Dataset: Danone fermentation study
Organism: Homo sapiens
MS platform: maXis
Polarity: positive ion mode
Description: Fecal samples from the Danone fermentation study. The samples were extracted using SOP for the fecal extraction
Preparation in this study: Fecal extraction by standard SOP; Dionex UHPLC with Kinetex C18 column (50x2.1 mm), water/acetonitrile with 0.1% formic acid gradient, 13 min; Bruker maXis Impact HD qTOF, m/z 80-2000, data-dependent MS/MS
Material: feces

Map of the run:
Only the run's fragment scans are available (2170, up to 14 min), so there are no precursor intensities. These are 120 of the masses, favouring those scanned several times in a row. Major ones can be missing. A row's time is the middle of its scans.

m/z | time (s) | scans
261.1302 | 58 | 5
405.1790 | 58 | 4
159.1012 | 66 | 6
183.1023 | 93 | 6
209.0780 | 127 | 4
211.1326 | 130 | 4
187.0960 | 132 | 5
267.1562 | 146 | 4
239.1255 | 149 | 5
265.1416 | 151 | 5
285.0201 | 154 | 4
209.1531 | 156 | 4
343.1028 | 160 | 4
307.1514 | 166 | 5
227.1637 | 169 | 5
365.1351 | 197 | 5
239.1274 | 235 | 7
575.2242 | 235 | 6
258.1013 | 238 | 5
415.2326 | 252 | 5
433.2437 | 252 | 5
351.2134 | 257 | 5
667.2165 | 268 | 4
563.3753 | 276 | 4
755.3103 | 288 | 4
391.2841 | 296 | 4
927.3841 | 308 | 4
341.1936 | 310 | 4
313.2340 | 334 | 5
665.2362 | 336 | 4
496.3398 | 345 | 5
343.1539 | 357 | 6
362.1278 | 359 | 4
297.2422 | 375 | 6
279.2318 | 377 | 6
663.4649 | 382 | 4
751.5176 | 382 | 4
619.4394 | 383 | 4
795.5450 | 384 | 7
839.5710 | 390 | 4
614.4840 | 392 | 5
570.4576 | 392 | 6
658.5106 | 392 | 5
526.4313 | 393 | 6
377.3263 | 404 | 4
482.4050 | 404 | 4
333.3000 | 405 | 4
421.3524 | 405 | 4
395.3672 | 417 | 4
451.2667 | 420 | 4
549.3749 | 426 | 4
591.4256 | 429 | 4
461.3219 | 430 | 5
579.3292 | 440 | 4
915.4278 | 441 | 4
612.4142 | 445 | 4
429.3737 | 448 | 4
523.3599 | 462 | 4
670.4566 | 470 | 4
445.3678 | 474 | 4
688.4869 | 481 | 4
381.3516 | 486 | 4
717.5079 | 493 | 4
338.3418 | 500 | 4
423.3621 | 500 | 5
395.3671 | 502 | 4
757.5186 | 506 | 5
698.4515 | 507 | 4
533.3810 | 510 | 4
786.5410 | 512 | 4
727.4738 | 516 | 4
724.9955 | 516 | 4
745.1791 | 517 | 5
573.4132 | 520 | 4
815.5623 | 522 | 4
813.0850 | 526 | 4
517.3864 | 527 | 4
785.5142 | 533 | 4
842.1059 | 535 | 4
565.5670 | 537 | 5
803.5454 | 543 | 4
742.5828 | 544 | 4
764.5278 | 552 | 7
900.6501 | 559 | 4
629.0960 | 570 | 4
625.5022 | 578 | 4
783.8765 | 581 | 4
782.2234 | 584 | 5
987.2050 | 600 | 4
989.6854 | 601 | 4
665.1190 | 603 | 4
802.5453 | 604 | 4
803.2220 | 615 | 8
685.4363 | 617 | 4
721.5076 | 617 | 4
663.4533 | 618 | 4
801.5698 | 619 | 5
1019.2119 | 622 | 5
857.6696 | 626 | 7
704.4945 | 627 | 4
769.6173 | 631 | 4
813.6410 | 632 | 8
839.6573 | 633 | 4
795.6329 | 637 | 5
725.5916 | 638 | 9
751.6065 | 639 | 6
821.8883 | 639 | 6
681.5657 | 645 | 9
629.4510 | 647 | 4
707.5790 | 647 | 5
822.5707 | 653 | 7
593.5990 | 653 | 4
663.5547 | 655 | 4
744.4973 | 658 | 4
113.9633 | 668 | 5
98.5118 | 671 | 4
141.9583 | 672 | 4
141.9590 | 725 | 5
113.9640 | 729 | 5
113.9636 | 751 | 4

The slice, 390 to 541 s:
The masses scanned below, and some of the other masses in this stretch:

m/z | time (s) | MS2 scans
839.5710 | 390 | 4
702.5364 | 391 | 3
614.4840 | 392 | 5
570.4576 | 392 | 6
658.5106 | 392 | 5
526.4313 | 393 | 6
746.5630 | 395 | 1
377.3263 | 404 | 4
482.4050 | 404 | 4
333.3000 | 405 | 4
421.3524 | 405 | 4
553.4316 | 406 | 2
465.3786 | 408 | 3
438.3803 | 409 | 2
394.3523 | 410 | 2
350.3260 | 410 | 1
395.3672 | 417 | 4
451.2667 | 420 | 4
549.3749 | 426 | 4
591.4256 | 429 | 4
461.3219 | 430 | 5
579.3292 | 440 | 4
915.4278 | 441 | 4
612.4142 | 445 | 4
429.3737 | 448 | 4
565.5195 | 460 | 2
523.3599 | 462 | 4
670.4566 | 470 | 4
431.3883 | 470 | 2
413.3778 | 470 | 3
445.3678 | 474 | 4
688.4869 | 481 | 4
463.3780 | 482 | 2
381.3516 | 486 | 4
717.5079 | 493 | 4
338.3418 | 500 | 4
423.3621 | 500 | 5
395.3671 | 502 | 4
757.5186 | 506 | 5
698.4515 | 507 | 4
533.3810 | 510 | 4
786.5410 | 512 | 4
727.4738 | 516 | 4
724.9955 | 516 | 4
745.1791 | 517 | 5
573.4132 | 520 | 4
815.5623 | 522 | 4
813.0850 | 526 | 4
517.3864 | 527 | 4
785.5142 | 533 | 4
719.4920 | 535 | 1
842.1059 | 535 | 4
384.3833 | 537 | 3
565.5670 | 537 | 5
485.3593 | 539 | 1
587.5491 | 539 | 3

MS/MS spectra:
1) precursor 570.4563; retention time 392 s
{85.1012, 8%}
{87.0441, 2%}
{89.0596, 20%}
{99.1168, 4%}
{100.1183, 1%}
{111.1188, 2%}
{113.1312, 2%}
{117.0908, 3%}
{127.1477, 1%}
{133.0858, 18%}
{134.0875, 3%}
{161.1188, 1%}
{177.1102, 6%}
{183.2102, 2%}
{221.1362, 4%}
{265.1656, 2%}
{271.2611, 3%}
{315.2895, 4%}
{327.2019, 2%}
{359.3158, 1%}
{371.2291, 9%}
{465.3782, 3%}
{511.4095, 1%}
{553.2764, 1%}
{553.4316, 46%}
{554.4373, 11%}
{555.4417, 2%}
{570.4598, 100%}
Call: Likely formula C29H60O9 ([M+NH4]+, ion C29H64NO9+). Estimated probability 0.96. Likely class: Organooxygen compounds.
Peaks:
- m/z 553.4316 C29H61O9+ (NH3 lost)
- m/z 465.3782 C25H53O7+
- m/z 371.2291 C16H35O9+
- m/z 265.1656 C12H25O6+
- m/z 183.2102 C13H27+
- m/z 133.0858 C6H13O3+
- m/z 117.0908 C6H13O2+
- m/z 99.1168 C7H15+
- m/z 89.0596 C4H9O2+
- m/z 85.1012 C6H13+
Possible structures for C29H60O9 [M+NH4]+ (probability):
- CCCCCCCCCCCCCOCCOCCOCCOCCOCCOCCOCCOCCO (0.33)
- CC(C)CCCCCCCCCCOCCOCCOCCOCCOCCOCCOCCOCCO (0.07)
- something else (0.60)

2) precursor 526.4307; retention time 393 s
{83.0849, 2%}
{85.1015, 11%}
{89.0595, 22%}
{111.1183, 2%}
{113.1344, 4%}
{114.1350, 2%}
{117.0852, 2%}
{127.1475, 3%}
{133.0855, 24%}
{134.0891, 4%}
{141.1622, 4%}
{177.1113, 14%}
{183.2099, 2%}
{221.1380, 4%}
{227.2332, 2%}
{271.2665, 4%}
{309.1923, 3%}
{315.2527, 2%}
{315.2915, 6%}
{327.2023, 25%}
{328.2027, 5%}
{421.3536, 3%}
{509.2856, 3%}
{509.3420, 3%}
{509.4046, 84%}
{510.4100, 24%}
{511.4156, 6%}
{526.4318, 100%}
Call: Likely formula C27H56O8 ([M+NH4]+, ion C27H60NO8+). Estimated probability 0.90. Likely class: Organooxygen compounds.
Peaks:
- m/z 526.4318 C27H60NO8+ (precursor)
- m/z 509.4046 C27H57O8+ (NH3 lost)
- m/z 327.2023 C14H31O8+
- m/z 85.1015 C6H13+
Possible structures for C27H56O8 [M+NH4]+ (probability):
- CCCCCCCCCCCCCOCCOCCOCCOCCOCCOCCOCCO (0.23)
- CC(C)CCCCCCCCCCOCCOCCOCCOCCOCCOCCOCCO (0.16)
- something else (0.61)

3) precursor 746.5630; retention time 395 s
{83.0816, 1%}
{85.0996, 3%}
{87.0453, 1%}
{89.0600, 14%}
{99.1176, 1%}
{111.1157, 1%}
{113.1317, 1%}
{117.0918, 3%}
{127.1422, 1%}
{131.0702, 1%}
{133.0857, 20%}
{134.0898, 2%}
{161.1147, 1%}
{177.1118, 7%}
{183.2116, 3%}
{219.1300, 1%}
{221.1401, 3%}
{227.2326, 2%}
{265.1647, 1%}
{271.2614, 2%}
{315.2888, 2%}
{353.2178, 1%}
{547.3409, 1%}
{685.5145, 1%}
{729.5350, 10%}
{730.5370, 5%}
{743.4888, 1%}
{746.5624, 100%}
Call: Likely formula C37H76O13 ([M+NH4]+, ion C37H80NO13+). Estimated probability 0.95. Likely class: Organooxygen compounds.
Peaks:
- m/z 746.5624 C37H80NO13+ (precursor)
- m/z 729.5350 C37H77O13+ (NH3 lost)
- m/z 353.2178 C16H33O8+
- m/z 315.2888 C19H39O3+
- m/z 271.2614 C17H35O2+
- m/z 265.1647 C12H25O6+
- m/z 221.1401 C13H19NO2+•
- m/z 177.1118 C8H17O4+
- m/z 133.0857 C6H13O3+
- m/z 131.0702 C6H11O3+
- m/z 117.0918 C6H13O2+
- m/z 113.1317 C8H17+
- m/z 99.1176 C7H15+
- m/z 89.0600 C4H9O2+
Possible structures for C37H76O13 [M+NH4]+ (probability):
- CCCCCCCCCCCCCOCCOCCOCCOCCOCCOCCOCCOCCOCCOCCOCCOCCO (0.34)
- CC(C)CCCCCCCCCCOCCOCCOCCOCCOCCOCCOCCOCCOCCOCCOCCOCCO (0.06)
- something else (0.60)

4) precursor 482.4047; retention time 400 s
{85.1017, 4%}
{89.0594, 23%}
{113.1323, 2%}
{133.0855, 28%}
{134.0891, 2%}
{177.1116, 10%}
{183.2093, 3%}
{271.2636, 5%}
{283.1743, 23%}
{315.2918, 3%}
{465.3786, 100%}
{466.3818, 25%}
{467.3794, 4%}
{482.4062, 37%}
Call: Likely formula C25H52O7 ([M+NH4]+, ion C25H56NO7+). Estimated probability 0.90. Likely class: Organooxygen compounds.
Peaks:
- m/z 482.4062 C25H56NO7+ (precursor)
- m/z 465.3786 C25H53O7+ (NH3 lost)
- m/z 283.1743 C12H27O7+
- m/z 85.1017 C6H13+
Possible structures for C25H52O7 [M+NH4]+ (probability):
- CCCCCCCCCCCCCOCCOCCOCCOCCOCCOCCO (0.33)
- CC(C)CCCCCCCCCCOCCOCCOCCOCCOCCOCCO (0.15)
- something else (0.52)

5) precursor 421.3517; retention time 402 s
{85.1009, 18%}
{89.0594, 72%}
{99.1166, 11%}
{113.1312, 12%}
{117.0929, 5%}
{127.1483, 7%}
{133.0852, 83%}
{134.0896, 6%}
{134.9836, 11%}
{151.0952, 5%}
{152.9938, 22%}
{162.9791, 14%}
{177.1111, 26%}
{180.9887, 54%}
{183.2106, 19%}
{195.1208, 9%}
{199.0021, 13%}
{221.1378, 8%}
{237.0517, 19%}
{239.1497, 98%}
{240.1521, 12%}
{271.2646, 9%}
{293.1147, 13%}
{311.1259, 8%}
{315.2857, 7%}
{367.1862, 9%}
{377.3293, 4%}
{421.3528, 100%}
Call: Likely formula C23H48O6 ([M+H]+, ion C23H49O6+). Estimated probability 0.92. Likely class: Organooxygen compounds.
Peaks:
- m/z 421.3528 C23H49O6+ (precursor)
- m/z 239.1497 C10H23O6+
- m/z 183.2106 C13H27+
- m/z 127.1483 C9H19+
- m/z 99.1166 C7H15+
- m/z 85.1009 C6H13+
Possible structures for C23H48O6 [M+H]+ (probability):
- 2-[2-[2-[2-(2-tridecoxyethoxy)ethoxy]ethoxy]ethoxy]ethanol, CCCCCCCCCCCCCOCCOCCOCCOCCOCCO (0.26)
- something else (0.74)

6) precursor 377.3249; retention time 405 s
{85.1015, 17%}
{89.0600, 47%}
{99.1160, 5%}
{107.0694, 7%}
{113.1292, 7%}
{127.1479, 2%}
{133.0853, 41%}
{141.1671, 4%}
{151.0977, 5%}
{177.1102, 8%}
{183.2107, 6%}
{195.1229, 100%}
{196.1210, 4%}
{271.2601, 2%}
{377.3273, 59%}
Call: Likely formula C21H44O5 ([M+H]+, ion C21H45O5+). Estimated probability 0.98. Likely class: Organooxygen compounds.
Peaks:
- m/z 377.3273 C21H45O5+ (precursor)
- m/z 195.1229 C8H19O5+
- m/z 183.2107 C13H27+
- m/z 107.0694 C4H11O3+
- m/z 99.1160 C7H15+
- m/z 85.1015 C6H13+
Possible structures for C21H44O5 [M+H]+ (probability):
- 2-[2-[2-(2-tridecoxyethoxy)ethoxy]ethoxy]ethanol, CCCCCCCCCCCCCOCCOCCOCCOCCO (0.43)
- 2-[2-[2-[2-(11-methyldodecoxy)ethoxy]ethoxy]ethoxy]ethanol, CC(C)CCCCCCCCCCOCCOCCOCCOCCO (0.05)
- something else (0.52)

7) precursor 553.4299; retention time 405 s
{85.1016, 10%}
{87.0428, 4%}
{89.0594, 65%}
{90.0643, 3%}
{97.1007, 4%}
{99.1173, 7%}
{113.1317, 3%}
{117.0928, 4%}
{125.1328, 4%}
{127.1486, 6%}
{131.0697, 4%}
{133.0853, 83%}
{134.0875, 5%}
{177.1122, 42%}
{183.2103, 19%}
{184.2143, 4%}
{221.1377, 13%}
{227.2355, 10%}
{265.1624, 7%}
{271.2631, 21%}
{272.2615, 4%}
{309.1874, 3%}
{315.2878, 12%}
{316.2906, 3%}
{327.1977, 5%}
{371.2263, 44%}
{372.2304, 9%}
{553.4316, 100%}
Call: Likely formula C29H60O9 ([M+H]+, ion C29H61O9+). Estimated probability 0.98. Likely class: Organooxygen compounds.
Peaks:
- m/z 553.4316 C29H61O9+ (precursor)
- m/z 371.2263 C16H35O9+
- m/z 315.2878 C19H39O3+
- m/z 271.2631 C17H35O2+
- m/z 227.2355 C15H31O+
- m/z 221.1377 C10H21O5+
- m/z 183.2103 C13H27+
- m/z 177.1122 C8H17O4+
- m/z 133.0853 C6H13O3+
- m/z 131.0697 C6H11O3+
- m/z 127.1486 C9H19+
- m/z 125.1328 C9H17+
- m/z 113.1317 C8H17+
- m/z 99.1173 C7H15+
- m/z 97.1007 C7H13+
- m/z 89.0594 C4H9O2+
- m/z 85.1016 C6H13+
Possible structures for C29H60O9 [M+H]+ (probability):
- CCCCCCCCCCCCCOCCOCCOCCOCCOCCOCCOCCOCCO (0.36)
- CC(C)CCCCCCCCCCOCCOCCOCCOCCOCCOCCOCCOCCO (0.05)
- something else (0.59)

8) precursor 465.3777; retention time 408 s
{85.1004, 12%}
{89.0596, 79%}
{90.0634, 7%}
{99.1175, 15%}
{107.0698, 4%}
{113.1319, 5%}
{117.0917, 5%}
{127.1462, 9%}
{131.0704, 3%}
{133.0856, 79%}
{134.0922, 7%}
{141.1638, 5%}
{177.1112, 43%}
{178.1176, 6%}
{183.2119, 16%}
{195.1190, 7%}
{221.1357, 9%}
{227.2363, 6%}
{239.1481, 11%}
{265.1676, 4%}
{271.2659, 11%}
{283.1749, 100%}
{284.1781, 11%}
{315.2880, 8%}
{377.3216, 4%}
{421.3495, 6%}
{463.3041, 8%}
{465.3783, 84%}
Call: Appears at about the same time as scan 4, and the two masses fit one molecule, C25H52O7, as [M+NH4]+ there and [M+H]+ here. So this ion is probably C25H53O7+.
Peaks:
- m/z 465.3783 C25H53O7+ (precursor)
- m/z 421.3495 C23H49O6+ (C2H4O lost)
- m/z 315.2880 C19H39O3+
- m/z 283.1749 C12H27O7+
- m/z 239.1481 C10H23O6+
- m/z 227.2363 C15H31O+
- m/z 141.1638 C10H21+
- m/z 117.0917 C6H13O2+
- m/z 113.1319 C8H17+
- m/z 107.0698 C4H11O3+
- m/z 99.1175 C7H15+
- m/z 85.1004 C6H13+
Possible structures for C25H52O7 [M+H]+ (probability):
- CCCCCCCCCCCCCOCCOCCOCCOCCOCCOCCO (0.34)
- CC(C)CCCCCCCCCCOCCOCCOCCOCCOCCOCCO (0.13)
- something else (0.53)

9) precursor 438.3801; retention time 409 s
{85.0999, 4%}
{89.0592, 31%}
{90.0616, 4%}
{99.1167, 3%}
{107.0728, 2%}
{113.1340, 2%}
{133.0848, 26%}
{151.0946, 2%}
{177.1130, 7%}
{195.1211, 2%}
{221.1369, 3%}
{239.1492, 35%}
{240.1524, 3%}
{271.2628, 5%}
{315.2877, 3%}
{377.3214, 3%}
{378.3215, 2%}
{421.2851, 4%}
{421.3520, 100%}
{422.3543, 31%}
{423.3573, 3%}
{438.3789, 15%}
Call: Appears at about the same time as scan 5, and together they fit one molecule, C23H48O6, as [M+H]+ there and [M+NH4]+ here. That would make the ion C23H52NO6+.
Peaks:
- m/z 438.3789 C23H52NO6+ (precursor)
- m/z 421.3520 C23H49O6+ (NH3 lost)
- m/z 239.1492 C10H23O6+
Possible structures for C23H48O6 [M+NH4]+ (probability):
- 2-[2-[2-[2-(2-tridecoxyethoxy)ethoxy]ethoxy]ethoxy]ethanol, CCCCCCCCCCCCCOCCOCCOCCOCCOCCO (0.37)
- CCCCCCCCCCC(C)COCCOCCOCCOCCOCCO (in silico) (0.03)
- something else (0.60)

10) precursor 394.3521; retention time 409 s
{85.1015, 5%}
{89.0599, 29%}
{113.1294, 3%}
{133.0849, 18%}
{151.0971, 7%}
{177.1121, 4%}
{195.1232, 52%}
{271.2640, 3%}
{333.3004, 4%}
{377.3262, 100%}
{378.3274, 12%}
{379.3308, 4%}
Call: Likely formula C21H44O5 ([M+NH4]+, ion C21H48NO5+). Estimated probability 0.92. Likely class: Organooxygen compounds.
Peaks:
- m/z 377.3262 C21H45O5+ (NH3 lost)
- m/z 333.3004 C19H41O4+ (C2H7NO lost)
- m/z 195.1232 C8H19O5+
- m/z 151.0971 C6H15O4+
- m/z 85.1015 C6H13+
Possible structures for C21H44O5 [M+NH4]+ (probability):
- 2-[2-[2-(2-tridecoxyethoxy)ethoxy]ethoxy]ethanol, CCCCCCCCCCCCCOCCOCCOCCOCCO (0.26)
- 2-[2-[2-[2-(11-methyldodecoxy)ethoxy]ethoxy]ethoxy]ethanol, CC(C)CCCCCCCCCCOCCOCCOCCOCCO (0.03)
- something else (0.71)

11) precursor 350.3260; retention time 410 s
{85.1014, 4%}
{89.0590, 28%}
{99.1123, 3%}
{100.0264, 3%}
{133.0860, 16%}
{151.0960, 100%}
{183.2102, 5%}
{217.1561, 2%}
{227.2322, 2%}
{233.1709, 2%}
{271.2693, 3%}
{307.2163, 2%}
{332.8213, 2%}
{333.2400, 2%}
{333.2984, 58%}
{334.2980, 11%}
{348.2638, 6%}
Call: Likely formula C19H40O4 ([M+NH4]+, ion C19H44NO4+). Estimated probability 0.96. Likely class: Organooxygen compounds.
Peaks:
- m/z 333.2984 C19H41O4+ (NH3 lost)
- m/z 183.2102 C13H27+
- m/z 151.0960 C6H15O4+
- m/z 85.1014 C6H13+
Possible structures for C19H40O4 [M+NH4]+ (probability):
- 2-[2-(2-tridecoxyethoxy)ethoxy]ethanol, CCCCCCCCCCCCCOCCOCCOCCO (0.50)
- something else (0.50)

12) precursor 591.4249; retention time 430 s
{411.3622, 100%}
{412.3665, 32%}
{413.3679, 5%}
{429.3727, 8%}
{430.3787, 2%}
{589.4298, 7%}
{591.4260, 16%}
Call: Likely formula C35H58O7 ([M+H]+, ion C35H59O7+). Estimated probability 0.95.
Peaks:
- m/z 591.4260 C35H59O7+ (precursor)
- m/z 429.3727 C29H49O2+
- m/z 411.3622 C29H47O+
Possible structures for C35H58O7 [M+H]+ (probability):
- CCC(CCC(C)C1CCC2C3C(=O)C=C4CC(OC5OC(CO)C(O)C(O)C5O)CCC4(C)C3CCC12C)C(C)C (0.47)
- something else (0.53)

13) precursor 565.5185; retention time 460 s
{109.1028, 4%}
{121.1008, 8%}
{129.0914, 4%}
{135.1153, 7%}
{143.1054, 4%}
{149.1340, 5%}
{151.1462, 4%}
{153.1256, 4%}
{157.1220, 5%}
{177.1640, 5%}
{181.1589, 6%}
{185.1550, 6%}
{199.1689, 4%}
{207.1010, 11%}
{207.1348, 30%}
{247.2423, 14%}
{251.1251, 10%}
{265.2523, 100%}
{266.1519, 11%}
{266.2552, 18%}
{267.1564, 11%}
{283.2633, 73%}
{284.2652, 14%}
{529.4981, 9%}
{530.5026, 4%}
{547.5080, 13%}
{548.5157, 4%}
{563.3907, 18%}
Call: The ion is C36H69O4+. Estimated probability 1.00. Likely class: Fatty Acyls.
Peaks:
- m/z 547.5080 C36H67O3+ (H2O lost)
- m/z 529.4981 C36H65O2+ (2 H2O lost)
- m/z 283.2633 C18H35O2+
- m/z 265.2523 C18H33O+
- m/z 247.2423 C18H31+
- m/z 181.1589 C12H21O+
- m/z 177.1640 C13H21+
- m/z 157.1220 C9H17O2+
- m/z 121.1008 C9H13+

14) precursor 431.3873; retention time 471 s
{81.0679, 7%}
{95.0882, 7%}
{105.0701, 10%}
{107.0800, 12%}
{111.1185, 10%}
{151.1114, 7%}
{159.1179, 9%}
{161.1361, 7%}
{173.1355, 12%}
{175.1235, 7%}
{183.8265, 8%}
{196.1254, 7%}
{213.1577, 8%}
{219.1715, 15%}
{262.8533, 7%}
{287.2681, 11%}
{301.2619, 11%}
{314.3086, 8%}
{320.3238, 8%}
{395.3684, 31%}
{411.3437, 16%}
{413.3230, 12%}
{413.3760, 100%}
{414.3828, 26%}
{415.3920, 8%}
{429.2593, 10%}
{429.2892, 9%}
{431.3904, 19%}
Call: The ion is C29H51O2+. Estimated probability 0.97.
Peaks:
- m/z 431.3904 C29H51O2+ (precursor)
- m/z 414.3828 C29H50O+•
- m/z 413.3760 C29H49O+ (H2O lost)
- m/z 395.3684 C29H47+ (2 H2O lost)
- m/z 151.1114 C10H15O+
- m/z 105.0701 C8H9+

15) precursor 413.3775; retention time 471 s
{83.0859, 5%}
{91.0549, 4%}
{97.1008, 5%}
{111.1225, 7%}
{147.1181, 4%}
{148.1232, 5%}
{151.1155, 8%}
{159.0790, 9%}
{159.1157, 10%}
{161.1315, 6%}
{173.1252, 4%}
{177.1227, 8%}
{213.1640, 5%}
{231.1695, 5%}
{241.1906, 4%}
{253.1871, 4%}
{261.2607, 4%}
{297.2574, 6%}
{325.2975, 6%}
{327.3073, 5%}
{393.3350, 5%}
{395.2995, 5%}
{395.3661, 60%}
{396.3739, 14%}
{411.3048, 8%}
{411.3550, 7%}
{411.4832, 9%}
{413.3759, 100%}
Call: The ion is C29H49O+. Estimated probability 0.98.
Peaks:
- m/z 413.3759 C29H49O+ (precursor)
- m/z 396.3739 C29H48+•
- m/z 395.3661 C29H47+ (H2O lost)
- m/z 297.2574 C22H33+
- m/z 213.1640 C16H21+
- m/z 161.1315 C12H17+
- m/z 159.1157 C12H15+
- m/z 97.1008 C7H13+
- m/z 91.0549 C7H7+
- m/z 83.0859 C6H11+
Possible structures for C29H48O [M+H]+ (probability):
- 4alpha-Methylfecosterol, C=C(CCC(C)C1CCC2C3=C(CCC21C)C1(C)CCC(O)C(C)C1CC3)C(C)C (0.07)
- CCC(C)=C(C)CCC(C)C1CCC2C3=C(CCC21C)C1(C)CCC(O)CC1CC3 (0.05)
- C=C(CCC(C)C1CCC2C3=C(CCC21C)C1(C)CCCC(C)C1CC3O)C(C)C (0.05)
- something else (0.83)

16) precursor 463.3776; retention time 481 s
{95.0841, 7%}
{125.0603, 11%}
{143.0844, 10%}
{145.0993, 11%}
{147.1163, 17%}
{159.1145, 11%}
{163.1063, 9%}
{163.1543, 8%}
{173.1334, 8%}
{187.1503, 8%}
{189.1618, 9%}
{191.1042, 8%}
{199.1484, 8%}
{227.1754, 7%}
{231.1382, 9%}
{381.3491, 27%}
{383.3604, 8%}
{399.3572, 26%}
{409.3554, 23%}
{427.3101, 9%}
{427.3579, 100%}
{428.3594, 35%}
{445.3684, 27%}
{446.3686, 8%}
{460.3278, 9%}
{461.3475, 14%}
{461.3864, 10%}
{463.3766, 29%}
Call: The ion is C29H51O4+. Estimated probability 0.97.
Peaks:
- m/z 463.3766 C29H51O4+ (precursor)
- m/z 445.3684 C29H49O3+ (H2O lost)
- m/z 427.3579 C29H47O2+ (2 H2O lost)
- m/z 381.3491 C28H45+
- m/z 231.1382 C15H19O2+
- m/z 199.1484 C15H19+
- m/z 147.1163 C11H15+
- m/z 143.0844 C11H11+
- m/z 125.0603 C7H9O2+

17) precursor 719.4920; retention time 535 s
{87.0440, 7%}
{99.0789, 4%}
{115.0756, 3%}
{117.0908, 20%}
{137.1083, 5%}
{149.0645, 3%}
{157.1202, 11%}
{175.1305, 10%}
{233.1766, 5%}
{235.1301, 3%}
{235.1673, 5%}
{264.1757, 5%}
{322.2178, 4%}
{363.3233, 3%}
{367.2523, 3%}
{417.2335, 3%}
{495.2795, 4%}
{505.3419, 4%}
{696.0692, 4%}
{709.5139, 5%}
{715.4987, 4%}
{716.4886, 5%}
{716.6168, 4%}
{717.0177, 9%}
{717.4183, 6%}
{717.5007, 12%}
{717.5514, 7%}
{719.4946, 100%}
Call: Small ions: 115.0756 C6H11O2+, 87.0440 C4H7O2+. No formula scored well. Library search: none.

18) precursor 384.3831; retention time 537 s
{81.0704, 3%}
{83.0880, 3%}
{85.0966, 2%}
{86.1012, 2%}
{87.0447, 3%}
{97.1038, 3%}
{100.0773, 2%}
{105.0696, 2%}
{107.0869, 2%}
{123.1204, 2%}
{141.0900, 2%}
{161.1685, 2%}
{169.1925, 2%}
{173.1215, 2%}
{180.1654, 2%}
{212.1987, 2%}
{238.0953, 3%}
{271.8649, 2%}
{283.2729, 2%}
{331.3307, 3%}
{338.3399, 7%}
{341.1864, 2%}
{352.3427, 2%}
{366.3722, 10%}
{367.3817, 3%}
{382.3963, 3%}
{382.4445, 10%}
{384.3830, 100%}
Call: The ion is C24H50NO2+.

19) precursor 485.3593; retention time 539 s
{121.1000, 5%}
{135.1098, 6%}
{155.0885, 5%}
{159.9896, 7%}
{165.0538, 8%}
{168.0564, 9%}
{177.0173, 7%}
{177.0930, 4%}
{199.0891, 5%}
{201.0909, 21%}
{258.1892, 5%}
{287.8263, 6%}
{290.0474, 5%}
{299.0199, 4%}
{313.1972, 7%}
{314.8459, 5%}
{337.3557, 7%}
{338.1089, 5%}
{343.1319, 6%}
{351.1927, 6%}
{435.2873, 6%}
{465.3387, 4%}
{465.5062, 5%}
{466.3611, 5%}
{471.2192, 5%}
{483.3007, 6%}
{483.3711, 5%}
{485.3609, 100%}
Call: Best ion formula, uncertain: C31H49O4+. A better scan would help confirm this.

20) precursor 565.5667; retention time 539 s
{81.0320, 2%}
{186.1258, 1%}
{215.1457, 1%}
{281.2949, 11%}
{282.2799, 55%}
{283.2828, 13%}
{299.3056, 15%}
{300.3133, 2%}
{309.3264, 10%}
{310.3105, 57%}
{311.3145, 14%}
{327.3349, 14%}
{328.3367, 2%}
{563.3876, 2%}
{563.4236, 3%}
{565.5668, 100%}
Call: Likely N-[2-(hexadecanoylamino)ethyl]octadecanamide, CCCCCCCCCCCCCCCCCC(=O)NCCNC(=O)CCCCCCCCCCCCCCC or a close isomer (C36H72N2O2, [M+H]+). Estimated probability 0.73. Likely class: Fatty Acyls.
Peaks:
- m/z 565.5668 C36H73N2O2+ (precursor)
- m/z 327.3349 C20H43N2O+
- m/z 310.3105 C20H40NO+
- m/z 309.3264 C20H41N2+
- m/z 299.3056 C18H39N2O+
- m/z 282.2799 C18H36NO+
- m/z 281.2949 C18H37N2+

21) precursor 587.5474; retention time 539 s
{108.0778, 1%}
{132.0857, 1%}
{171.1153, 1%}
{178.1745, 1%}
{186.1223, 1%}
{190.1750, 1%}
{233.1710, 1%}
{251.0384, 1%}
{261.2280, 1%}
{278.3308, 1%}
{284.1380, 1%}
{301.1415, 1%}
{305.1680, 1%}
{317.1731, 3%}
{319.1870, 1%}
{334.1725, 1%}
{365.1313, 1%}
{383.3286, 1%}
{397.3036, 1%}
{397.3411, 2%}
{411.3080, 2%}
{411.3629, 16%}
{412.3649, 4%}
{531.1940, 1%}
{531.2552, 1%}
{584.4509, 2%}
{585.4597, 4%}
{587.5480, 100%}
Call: Appears at about the same time as scan 20, and the two masses fit one molecule, C36H72N2O2, as [M+H]+ there and [M+Na]+ here. That would make the ion C36H72N2NaO2+.

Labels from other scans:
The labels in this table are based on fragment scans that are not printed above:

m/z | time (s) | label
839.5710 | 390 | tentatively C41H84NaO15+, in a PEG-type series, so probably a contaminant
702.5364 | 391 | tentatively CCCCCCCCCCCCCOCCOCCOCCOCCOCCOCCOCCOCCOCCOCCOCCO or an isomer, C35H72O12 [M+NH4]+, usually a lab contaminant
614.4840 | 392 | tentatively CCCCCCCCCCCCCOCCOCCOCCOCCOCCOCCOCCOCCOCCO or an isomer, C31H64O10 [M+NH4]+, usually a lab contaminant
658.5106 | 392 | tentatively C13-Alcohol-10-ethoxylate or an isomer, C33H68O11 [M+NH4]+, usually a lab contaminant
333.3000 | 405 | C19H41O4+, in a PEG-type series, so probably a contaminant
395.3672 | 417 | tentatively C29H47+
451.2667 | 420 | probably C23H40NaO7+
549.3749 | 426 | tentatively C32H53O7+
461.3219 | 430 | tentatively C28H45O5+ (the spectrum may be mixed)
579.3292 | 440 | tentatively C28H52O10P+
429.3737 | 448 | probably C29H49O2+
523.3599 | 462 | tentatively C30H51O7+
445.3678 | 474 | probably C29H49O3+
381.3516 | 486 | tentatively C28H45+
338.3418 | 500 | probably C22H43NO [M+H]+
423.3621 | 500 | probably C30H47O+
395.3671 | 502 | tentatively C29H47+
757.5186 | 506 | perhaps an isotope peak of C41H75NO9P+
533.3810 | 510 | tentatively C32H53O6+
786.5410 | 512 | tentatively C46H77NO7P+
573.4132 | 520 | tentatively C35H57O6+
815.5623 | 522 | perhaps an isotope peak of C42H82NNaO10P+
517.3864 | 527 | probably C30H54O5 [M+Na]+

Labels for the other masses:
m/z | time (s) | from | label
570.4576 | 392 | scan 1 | probably C29H60O9 [M+NH4]+, in a PEG-type series, so probably a contaminant
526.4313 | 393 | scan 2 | probably C27H56O8 [M+NH4]+, in a PEG-type series, so probably a contaminant
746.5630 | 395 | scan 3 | probably C37H76O13 [M+NH4]+, in a PEG-type series, so probably a contaminant
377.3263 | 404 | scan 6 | probably C21H44O5 [M+H]+, in a PEG-type series, so probably a contaminant
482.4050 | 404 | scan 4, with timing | probably [M+NH4]+ of the molecule that gives 465.3786 (C25H52O7), in a PEG-type series, so probably a contaminant
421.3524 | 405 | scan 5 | probably C23H48O6 [M+H]+, in a PEG-type series, so probably a contaminant
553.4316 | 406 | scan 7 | probably C29H60O9 [M+H]+, in a PEG-type series, so probably a contaminant
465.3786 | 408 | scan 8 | probably C25H52O7 [M+H]+, in a PEG-type series, so probably a contaminant
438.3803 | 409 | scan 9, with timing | probably [M+NH4]+ of the molecule that gives 421.3524 (C23H48O6), in a PEG-type series, so probably a contaminant
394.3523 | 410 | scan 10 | probably C21H44O5 [M+NH4]+
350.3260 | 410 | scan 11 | probably C19H40O4 [M+NH4]+
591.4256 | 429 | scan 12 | probably C35H58O7 [M+H]+
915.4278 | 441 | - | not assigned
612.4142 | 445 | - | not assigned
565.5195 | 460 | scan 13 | C36H69O4+
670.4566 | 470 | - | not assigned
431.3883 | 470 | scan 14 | C29H51O2+
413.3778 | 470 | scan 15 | C29H49O+
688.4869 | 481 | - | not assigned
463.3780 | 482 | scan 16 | C29H51O4+
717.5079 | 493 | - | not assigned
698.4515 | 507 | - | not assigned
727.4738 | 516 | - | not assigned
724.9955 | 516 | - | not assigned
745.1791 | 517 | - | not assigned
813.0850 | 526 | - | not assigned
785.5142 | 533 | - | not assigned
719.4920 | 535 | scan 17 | not assigned
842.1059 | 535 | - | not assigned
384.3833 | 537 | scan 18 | probably C24H50NO2+
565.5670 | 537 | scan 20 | likely N-[2-(hexadecanoylamino)ethyl]octadecanamide or an isomer, C36H72N2O2 [M+H]+, usually a lab contaminant
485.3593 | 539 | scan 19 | tentatively C31H49O4+
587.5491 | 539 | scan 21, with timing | probably [M+Na]+ of the molecule that gives 565.5670 (likely N-[2-(hexadecanoylamino)ethyl]octadecanamide or an isomer), usually a lab contaminant

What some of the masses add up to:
- At 405 s, 2 masses probably come from one molecule, C23H48O6, in a PEG-type series, so probably a contaminant: 421.3524 [M+H]+ and 438.3803 [M+NH4]+.
- At 408 s, 2 masses probably come from one molecule, C25H52O7, in a PEG-type series, so probably a contaminant: 465.3786 [M+H]+ and 482.4050 [M+NH4]+.
- At 537 s, 2 masses probably come from one molecule, likely N-[2-(hexadecanoylamino)ethyl]octadecanamide or an isomer (C36H72N2O2), usually a lab contaminant: 565.5670 [M+H]+ and 587.5491 [M+Na]+.